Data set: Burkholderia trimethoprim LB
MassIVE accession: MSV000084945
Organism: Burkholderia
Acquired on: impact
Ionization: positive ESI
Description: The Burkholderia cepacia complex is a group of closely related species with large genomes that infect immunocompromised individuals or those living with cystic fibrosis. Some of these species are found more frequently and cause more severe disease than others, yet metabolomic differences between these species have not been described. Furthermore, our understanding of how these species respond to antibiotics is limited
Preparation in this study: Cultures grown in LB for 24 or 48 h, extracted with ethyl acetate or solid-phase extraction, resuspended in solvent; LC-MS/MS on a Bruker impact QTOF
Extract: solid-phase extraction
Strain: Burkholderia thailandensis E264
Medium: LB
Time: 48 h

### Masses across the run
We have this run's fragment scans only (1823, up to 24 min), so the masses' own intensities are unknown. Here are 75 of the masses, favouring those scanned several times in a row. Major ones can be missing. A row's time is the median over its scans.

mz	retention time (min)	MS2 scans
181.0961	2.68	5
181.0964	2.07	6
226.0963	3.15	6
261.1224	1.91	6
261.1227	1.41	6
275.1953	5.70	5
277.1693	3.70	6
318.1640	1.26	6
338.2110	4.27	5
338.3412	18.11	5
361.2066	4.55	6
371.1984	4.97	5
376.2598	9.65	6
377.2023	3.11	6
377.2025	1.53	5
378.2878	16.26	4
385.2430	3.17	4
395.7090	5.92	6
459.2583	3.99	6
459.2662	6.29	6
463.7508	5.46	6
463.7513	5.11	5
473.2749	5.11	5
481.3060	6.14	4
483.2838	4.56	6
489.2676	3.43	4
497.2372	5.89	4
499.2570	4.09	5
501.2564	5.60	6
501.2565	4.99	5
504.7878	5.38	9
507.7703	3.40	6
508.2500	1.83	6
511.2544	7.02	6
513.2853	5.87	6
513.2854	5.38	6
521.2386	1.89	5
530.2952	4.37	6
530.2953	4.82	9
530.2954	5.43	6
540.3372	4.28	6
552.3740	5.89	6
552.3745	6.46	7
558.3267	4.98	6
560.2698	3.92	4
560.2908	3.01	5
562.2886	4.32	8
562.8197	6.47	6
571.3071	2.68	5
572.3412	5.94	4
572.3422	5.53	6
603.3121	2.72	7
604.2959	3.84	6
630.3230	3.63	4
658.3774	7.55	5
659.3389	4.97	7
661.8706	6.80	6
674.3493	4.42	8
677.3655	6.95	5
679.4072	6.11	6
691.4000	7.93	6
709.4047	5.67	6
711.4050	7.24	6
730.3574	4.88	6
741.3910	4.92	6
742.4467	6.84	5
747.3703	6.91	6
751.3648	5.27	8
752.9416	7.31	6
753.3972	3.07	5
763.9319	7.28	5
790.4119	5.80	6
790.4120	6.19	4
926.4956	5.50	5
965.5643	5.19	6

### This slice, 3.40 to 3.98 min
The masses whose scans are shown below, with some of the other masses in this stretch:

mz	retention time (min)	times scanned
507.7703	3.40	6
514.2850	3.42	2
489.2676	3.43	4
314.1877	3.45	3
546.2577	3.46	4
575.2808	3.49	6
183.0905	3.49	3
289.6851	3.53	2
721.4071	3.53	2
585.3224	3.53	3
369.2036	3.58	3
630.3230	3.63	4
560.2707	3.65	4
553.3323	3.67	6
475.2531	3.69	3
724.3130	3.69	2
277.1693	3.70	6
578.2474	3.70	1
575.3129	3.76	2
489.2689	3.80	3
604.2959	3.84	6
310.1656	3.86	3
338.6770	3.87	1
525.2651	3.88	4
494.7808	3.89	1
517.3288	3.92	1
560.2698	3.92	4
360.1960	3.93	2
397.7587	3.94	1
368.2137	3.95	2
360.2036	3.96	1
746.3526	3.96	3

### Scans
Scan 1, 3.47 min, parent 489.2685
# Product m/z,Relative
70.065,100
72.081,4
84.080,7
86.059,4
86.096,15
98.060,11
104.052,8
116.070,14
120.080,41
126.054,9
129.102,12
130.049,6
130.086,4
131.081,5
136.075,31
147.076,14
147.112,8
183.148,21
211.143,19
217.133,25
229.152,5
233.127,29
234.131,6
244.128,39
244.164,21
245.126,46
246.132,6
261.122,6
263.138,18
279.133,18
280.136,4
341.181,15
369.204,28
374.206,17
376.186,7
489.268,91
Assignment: [M+H]+ of C25H36N4O6; a weak lead is CC(C)CC(N)C(=O)N1CCCC1C(=O)NC(Cc1ccc(O)cc1)C(=O)N1CCCC1C(=O)O or something close to it. Estimated probability 0.51.
Peak assignments:
- 489.268 C25H37N4O6+ (precursor)
- 374.206 C20H28N3O4+
- 279.133 C14H19N2O4+
- 263.138 C14H19N2O3+
- 261.122 C14H17N2O3+
- 244.164 C11H22N3O3+
- 244.128 C10H18N3O4+
- 233.127 C13H17N2O2+
- 217.133 C13H17N2O+
- 147.112 C6H15N2O2+
- 147.076 C5H11N2O3+
- 136.075 C8H10NO+
- 131.081 C5H11N2O2+
- 130.086 C6H12NO2+
- 130.049 C5H8NO3+
- 129.102 C6H13N2O+
- 126.054 C6H8NO2+
- 116.070 C5H10NO2+
- 98.060 C5H8NO+
- 86.096 C5H12N+
- 86.059 C4H8NO+
- 84.080 C5H10N+
- 72.081 C4H10N+
- 70.065 C4H8N+
Chance of each structure for C25H36N4O6 [M+H]+:
- CC(C)CC(N)C(=O)N1CCCC1C(=O)NC(Cc1ccc(O)cc1)C(=O)N1CCCC1C(=O)O 37%
- CCC(C)C(N)C(=O)N1CCCC1C(=O)NC(Cc1ccc(O)cc1)C(=O)N1CCCC1C(=O)O (in silico) 5%
- none of these 58%

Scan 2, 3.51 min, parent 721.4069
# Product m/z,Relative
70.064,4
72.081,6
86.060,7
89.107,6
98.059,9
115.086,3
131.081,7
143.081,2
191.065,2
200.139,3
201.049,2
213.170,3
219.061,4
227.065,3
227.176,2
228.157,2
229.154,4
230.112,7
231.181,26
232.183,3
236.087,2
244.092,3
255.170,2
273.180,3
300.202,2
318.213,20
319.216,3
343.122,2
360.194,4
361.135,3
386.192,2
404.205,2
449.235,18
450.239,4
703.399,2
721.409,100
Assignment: Tentative formulas, best first: C41H57N2O9+ 0.11. By mass alone: 115.086 C5H11N2O+, 89.107 C4H13N2+, 86.060 C4H8NO+, 72.081 C4H10N+, 70.064 C4H8N+.

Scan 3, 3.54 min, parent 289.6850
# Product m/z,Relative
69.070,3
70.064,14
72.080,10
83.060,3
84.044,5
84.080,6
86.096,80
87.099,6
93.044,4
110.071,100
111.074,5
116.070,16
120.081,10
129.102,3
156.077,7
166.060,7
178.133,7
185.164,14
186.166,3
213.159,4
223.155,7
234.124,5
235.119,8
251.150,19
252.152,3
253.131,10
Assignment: By mass alone: 86.096 C5H12N+, 84.080 C5H10N+, 72.080 C4H10N+, 70.064 C4H8N+. Often a marker: 86.096 (leucine or isoleucine immonium); isomers are possible.

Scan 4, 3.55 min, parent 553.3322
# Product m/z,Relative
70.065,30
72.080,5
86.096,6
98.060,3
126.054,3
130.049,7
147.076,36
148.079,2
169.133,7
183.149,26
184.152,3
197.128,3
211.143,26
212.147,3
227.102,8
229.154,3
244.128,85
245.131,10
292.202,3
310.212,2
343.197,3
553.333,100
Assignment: [M+H]+ of C26H44N6O7; a weak lead is CC(C)CC(N)C(=O)N1CCCC1C(=O)NC(C(=O)N1CCCC1C(=O)NC(CCC(N)=O)C(=O)O)C(C)C or something close to it. Estimated probability 0.54.
Peak assignments:
- 553.333 C26H45N6O7+ (precursor)
- 244.128 C10H18N3O4+
- 169.133 C9H17N2O+
- 147.076 C5H11N2O3+
- 130.049 C5H8NO3+
- 86.096 C5H12N+
- 72.080 C4H10N+
- 70.065 C4H8N+

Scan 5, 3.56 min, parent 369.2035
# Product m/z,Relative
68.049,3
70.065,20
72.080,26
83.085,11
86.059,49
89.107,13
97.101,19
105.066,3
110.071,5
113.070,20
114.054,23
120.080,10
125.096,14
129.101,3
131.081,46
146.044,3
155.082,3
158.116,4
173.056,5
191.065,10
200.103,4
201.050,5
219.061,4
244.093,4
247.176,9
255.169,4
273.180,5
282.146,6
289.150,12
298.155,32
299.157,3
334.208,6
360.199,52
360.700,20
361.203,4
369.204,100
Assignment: By mass alone: 97.101 C7H13+, 89.107 C4H13N2+, 86.059 C4H8NO+, 83.085 C6H11+, 72.080 C4H10N+, 70.065 C4H8N+. Often a marker: 70.065 (proline immonium); isomers are possible.

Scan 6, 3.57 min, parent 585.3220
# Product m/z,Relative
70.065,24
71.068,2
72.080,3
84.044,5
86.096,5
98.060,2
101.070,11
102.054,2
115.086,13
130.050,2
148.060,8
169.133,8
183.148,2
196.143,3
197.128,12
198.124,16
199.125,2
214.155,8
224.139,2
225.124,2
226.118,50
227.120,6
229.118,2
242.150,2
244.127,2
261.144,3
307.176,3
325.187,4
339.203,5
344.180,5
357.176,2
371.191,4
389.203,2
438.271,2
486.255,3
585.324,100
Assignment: [M+H]+ of C26H44N6O9; a weak lead is CC(C)CC(NC(=O)C(CCC(N)=O)NC(=O)C1CCCN1C(=O)C(N)C(C)C)C(=O)NC(CCC(=O)O)C(=O)O or something close to it. Estimated probability 0.52.
Peak assignments:
- 585.324 C26H45N6O9+ (precursor)
- 486.255 C21H36N5O8+ (C5H9NO lost)
- 242.150 C11H20N3O3+
- 226.118 C10H16N3O3+
- 225.124 C11H17N2O3+
- 214.155 C10H20N3O2+
- 198.124 C9H16N3O2+
- 197.128 C10H17N2O2+
- 196.143 C10H18N3O+
- 169.133 C9H17N2O+
- 115.086 C5H11N2O+
- 102.054 C4H8NO2+
- 101.070 C4H9N2O+
- 86.096 C5H12N+
- 84.044 C4H6NO+
- 72.080 C4H10N+
- 70.065 C4H8N+
Chance of each structure for C26H44N6O9 [M+H]+:
- CC(C)CC(NC(=O)C(CCC(N)=O)NC(=O)C1CCCN1C(=O)C(N)C(C)C)C(=O)NC(CCC(=O)O)C(=O)O 13%
- none of these 87%

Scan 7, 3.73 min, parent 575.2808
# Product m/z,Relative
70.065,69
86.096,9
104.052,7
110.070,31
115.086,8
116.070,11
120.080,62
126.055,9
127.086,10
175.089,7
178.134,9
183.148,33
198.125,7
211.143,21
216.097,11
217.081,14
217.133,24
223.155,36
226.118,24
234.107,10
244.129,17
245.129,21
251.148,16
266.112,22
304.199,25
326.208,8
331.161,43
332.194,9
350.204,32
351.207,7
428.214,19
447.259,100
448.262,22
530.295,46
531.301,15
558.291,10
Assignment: Likely formula C27H38N6O8 ([M+H]+, ion C27H39N6O8+). Estimated probability 0.71.
Peak assignments:
- 245.129 C14H17N2O2+
- 244.129 C10H18N3O4+
- 234.107 C8H16N3O5+
- 226.118 C10H16N3O3+
- 217.133 C13H17N2O+
- 216.097 C8H14N3O4+
- 178.134 C10H16N3+
- 127.086 C6H11N2O+
- 126.055 C6H8NO2+
- 116.070 C5H10NO2+
- 115.086 C5H11N2O+
- 110.070 C5H8N3+
- 86.096 C5H12N+
- 70.065 C4H8N+
Chance of each structure for C27H38N6O8 [M+H]+:
- NC(=O)CCC(NC(=O)C1CCCN1C(=O)C1CCCN1C(=O)C(N)Cc1ccccc1)C(=O)NC(CO)C(=O)O 48%
- none of these 52%

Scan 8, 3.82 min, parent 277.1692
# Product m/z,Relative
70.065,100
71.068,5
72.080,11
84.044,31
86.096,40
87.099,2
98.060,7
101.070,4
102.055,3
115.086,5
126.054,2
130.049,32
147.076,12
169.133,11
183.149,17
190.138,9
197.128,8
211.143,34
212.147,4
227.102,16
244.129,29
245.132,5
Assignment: By mass alone: 115.086 C5H11N2O+, 86.096 C5H12N+, 72.080 C4H10N+, 70.065 C4H8N+. Often a marker: 86.096 (leucine or isoleucine immonium), 70.065 (proline immonium); isomers are possible.

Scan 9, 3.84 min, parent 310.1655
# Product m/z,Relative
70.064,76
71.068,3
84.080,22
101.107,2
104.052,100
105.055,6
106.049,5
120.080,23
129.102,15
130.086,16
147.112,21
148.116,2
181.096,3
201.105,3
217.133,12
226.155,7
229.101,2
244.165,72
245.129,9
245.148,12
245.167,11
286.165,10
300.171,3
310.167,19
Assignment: Tentative composition C16H24NO5+. Possibly formed in the source.

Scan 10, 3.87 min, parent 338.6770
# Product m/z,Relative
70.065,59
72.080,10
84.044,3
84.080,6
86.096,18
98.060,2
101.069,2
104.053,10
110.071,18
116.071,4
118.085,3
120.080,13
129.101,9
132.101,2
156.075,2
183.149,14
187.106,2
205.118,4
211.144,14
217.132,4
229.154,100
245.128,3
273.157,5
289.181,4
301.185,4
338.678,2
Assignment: By mass alone: 86.096 C5H12N+, 84.080 C5H10N+, 72.080 C4H10N+, 70.065 C4H8N+. Often a marker: 86.096 (leucine or isoleucine immonium), 70.065 (proline immonium); isomers are possible.

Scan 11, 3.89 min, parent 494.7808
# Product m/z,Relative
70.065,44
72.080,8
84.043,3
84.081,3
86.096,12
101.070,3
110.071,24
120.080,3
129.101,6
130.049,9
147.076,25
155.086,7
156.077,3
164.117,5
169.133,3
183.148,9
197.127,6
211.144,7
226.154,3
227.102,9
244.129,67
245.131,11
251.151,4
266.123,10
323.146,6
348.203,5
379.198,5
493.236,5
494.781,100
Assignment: By mass alone: 86.096 C5H12N+, 72.080 C4H10N+, 70.065 C4H8N+. Often a marker: 86.096 (leucine or isoleucine immonium), 70.065 (proline immonium); isomers are possible.

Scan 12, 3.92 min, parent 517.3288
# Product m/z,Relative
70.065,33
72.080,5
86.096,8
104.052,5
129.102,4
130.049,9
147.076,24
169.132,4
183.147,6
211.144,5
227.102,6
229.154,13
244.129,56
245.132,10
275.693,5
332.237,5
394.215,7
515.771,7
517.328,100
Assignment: Tentative formulas, best first: C26H49N2O6S+ 0.15. By mass alone: 86.096 C5H12N+, 72.080 C4H10N+, 70.065 C4H8N+. Often a marker: 70.065 (proline immonium); isomers are possible.

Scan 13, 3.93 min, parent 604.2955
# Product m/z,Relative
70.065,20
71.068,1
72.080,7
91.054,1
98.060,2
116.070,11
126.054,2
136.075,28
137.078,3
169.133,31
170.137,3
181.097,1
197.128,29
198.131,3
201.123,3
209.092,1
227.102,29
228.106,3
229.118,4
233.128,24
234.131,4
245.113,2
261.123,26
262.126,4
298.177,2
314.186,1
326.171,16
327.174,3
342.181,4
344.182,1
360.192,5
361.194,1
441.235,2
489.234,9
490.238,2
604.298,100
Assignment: Likely beta-casochemotide-1, CC(C)C(NC(=O)C1CCCN1C(=O)C(N)Cc1ccc(O)cc1)C(=O)NC(CCC(=O)O)C(=O)N1CCCC1C(=O)O or a close isomer (C29H41N5O9, [M+H]+). Estimated probability 0.77.
Peak assignments:
- 604.298 C29H42N5O9+ (precursor)
- 489.234 C24H33N4O7+
- 342.181 C19H24N3O3+
- 314.186 C18H24N3O2+
- 261.123 C14H17N2O3+
- 245.113 C10H17N2O5+
- 233.128 C13H17N2O2+
- 229.118 C10H17N2O4+
- 227.102 C10H15N2O4+
- 209.092 C10H13N2O3+
- 201.123 C9H17N2O3+
- 197.128 C10H17N2O2+
- 169.133 C9H17N2O+
- 136.075 C8H10NO+
- 126.054 C6H8NO2+
- 116.070 C5H10NO2+
- 98.060 C5H8NO+
- 72.080 C4H10N+
- 70.065 C4H8N+

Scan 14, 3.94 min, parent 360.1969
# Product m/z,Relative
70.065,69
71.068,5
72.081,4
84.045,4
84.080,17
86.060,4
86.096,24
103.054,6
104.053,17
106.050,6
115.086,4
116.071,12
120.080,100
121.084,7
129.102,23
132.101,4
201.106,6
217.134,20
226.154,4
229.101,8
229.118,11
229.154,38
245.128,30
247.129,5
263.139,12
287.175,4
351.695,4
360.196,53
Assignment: Likely formula C16H29N3O4S ([M+H]+, ion C16H30N3O4S+). A better scan would help confirm this. Estimated probability 0.83.
Peak assignments:
- 360.196 C16H30N3O4S+ (precursor)
- 263.139 C14H19N2O3+
- 245.128 C14H17N2O2+
- 229.118 C10H17N2O4+
- 229.101 C10H17N2O2S+
- 226.154 C11H20N3O2+
- 217.134 C13H17N2O+
- 201.106 C9H17N2OS+
- 129.102 C6H13N2O+
- 116.071 C5H10NO2+
- 115.086 C5H11N2O+
- 106.050 C3H8NO3+
- 104.053 C4H10NS+
- 103.054 C8H7+
- 86.096 C5H12N+
- 86.060 C4H8NO+
- 84.080 C5H10N+
- 84.045 C4H6NO+
- 70.065 C4H8N+
Chance of each structure for C16H29N3O4S [M+H]+:
- Met-Pro-Leu, CSCCC(N)C(=O)N1CCCC1C(=O)NC(CC(C)C)C(=O)O 16%
- Met-Pro-Ile, CCC(C)C(NC(=O)C1CCCN1C(=O)C(N)CCSC)C(=O)O 13%
- none of these 71%

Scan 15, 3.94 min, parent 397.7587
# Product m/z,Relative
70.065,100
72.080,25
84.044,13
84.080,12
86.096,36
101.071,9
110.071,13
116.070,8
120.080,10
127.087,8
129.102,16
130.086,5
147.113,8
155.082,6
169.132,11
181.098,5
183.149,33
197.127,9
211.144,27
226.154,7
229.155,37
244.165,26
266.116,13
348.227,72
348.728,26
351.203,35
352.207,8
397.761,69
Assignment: By mass alone: 116.070 C5H10NO2+, 101.071 C4H9N2O+, 86.096 C5H12N+, 84.080 C5H10N+, 72.080 C4H10N+, 70.065 C4H8N+. Often a marker: 86.096 (leucine or isoleucine immonium), 70.065 (proline immonium); isomers are possible.

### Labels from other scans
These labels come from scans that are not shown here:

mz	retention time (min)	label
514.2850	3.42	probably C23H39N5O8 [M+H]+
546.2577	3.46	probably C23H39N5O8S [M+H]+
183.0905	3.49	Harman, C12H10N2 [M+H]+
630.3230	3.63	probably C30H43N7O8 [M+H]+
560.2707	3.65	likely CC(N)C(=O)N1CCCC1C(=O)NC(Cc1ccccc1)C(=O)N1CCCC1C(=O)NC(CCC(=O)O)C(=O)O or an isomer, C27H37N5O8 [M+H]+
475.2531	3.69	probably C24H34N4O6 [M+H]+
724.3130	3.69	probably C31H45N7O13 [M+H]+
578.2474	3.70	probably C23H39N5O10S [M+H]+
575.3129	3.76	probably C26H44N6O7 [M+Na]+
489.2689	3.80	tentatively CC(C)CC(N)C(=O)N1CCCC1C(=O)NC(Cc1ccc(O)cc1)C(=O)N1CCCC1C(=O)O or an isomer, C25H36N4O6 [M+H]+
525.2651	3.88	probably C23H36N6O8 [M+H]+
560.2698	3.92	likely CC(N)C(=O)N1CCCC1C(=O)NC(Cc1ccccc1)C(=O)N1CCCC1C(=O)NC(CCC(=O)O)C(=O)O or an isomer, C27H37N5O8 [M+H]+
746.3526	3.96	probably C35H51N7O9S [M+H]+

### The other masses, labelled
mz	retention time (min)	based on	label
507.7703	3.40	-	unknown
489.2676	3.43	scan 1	tentatively CC(C)CC(N)C(=O)N1CCCC1C(=O)NC(Cc1ccc(O)cc1)C(=O)N1CCCC1C(=O)O or an isomer, C25H36N4O6 [M+H]+
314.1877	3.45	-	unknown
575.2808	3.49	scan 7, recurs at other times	probably C27H38N6O8 [M+H]+ (perhaps background, or a peak's tail)
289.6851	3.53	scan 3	unknown
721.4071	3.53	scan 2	unknown
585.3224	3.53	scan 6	tentatively CC(C)CC(NC(=O)C(CCC(N)=O)NC(=O)C1CCCN1C(=O)C(N)C(C)C)C(=O)NC(CCC(=O)O)C(=O)O or an isomer, C26H44N6O9 [M+H]+
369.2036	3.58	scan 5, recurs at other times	unknown (perhaps background, or a peak's tail)
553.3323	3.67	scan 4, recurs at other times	tentatively CC(C)CC(N)C(=O)N1CCCC1C(=O)NC(C(=O)N1CCCC1C(=O)NC(CCC(N)=O)C(=O)O)C(C)C or an isomer, C26H44N6O7 [M+H]+ (perhaps background, or a peak's tail)
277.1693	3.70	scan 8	unknown
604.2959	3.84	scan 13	likely beta-casochemotide-1 or an isomer, C29H41N5O9 [M+H]+
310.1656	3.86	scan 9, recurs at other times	tentatively C16H24NO5+ (perhaps background, or a peak's tail)
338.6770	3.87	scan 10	unknown
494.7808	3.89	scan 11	unknown
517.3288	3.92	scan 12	unknown
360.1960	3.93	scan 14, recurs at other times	probably C16H29N3O4S [M+H]+ (perhaps background, or a peak's tail)
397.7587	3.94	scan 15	unknown
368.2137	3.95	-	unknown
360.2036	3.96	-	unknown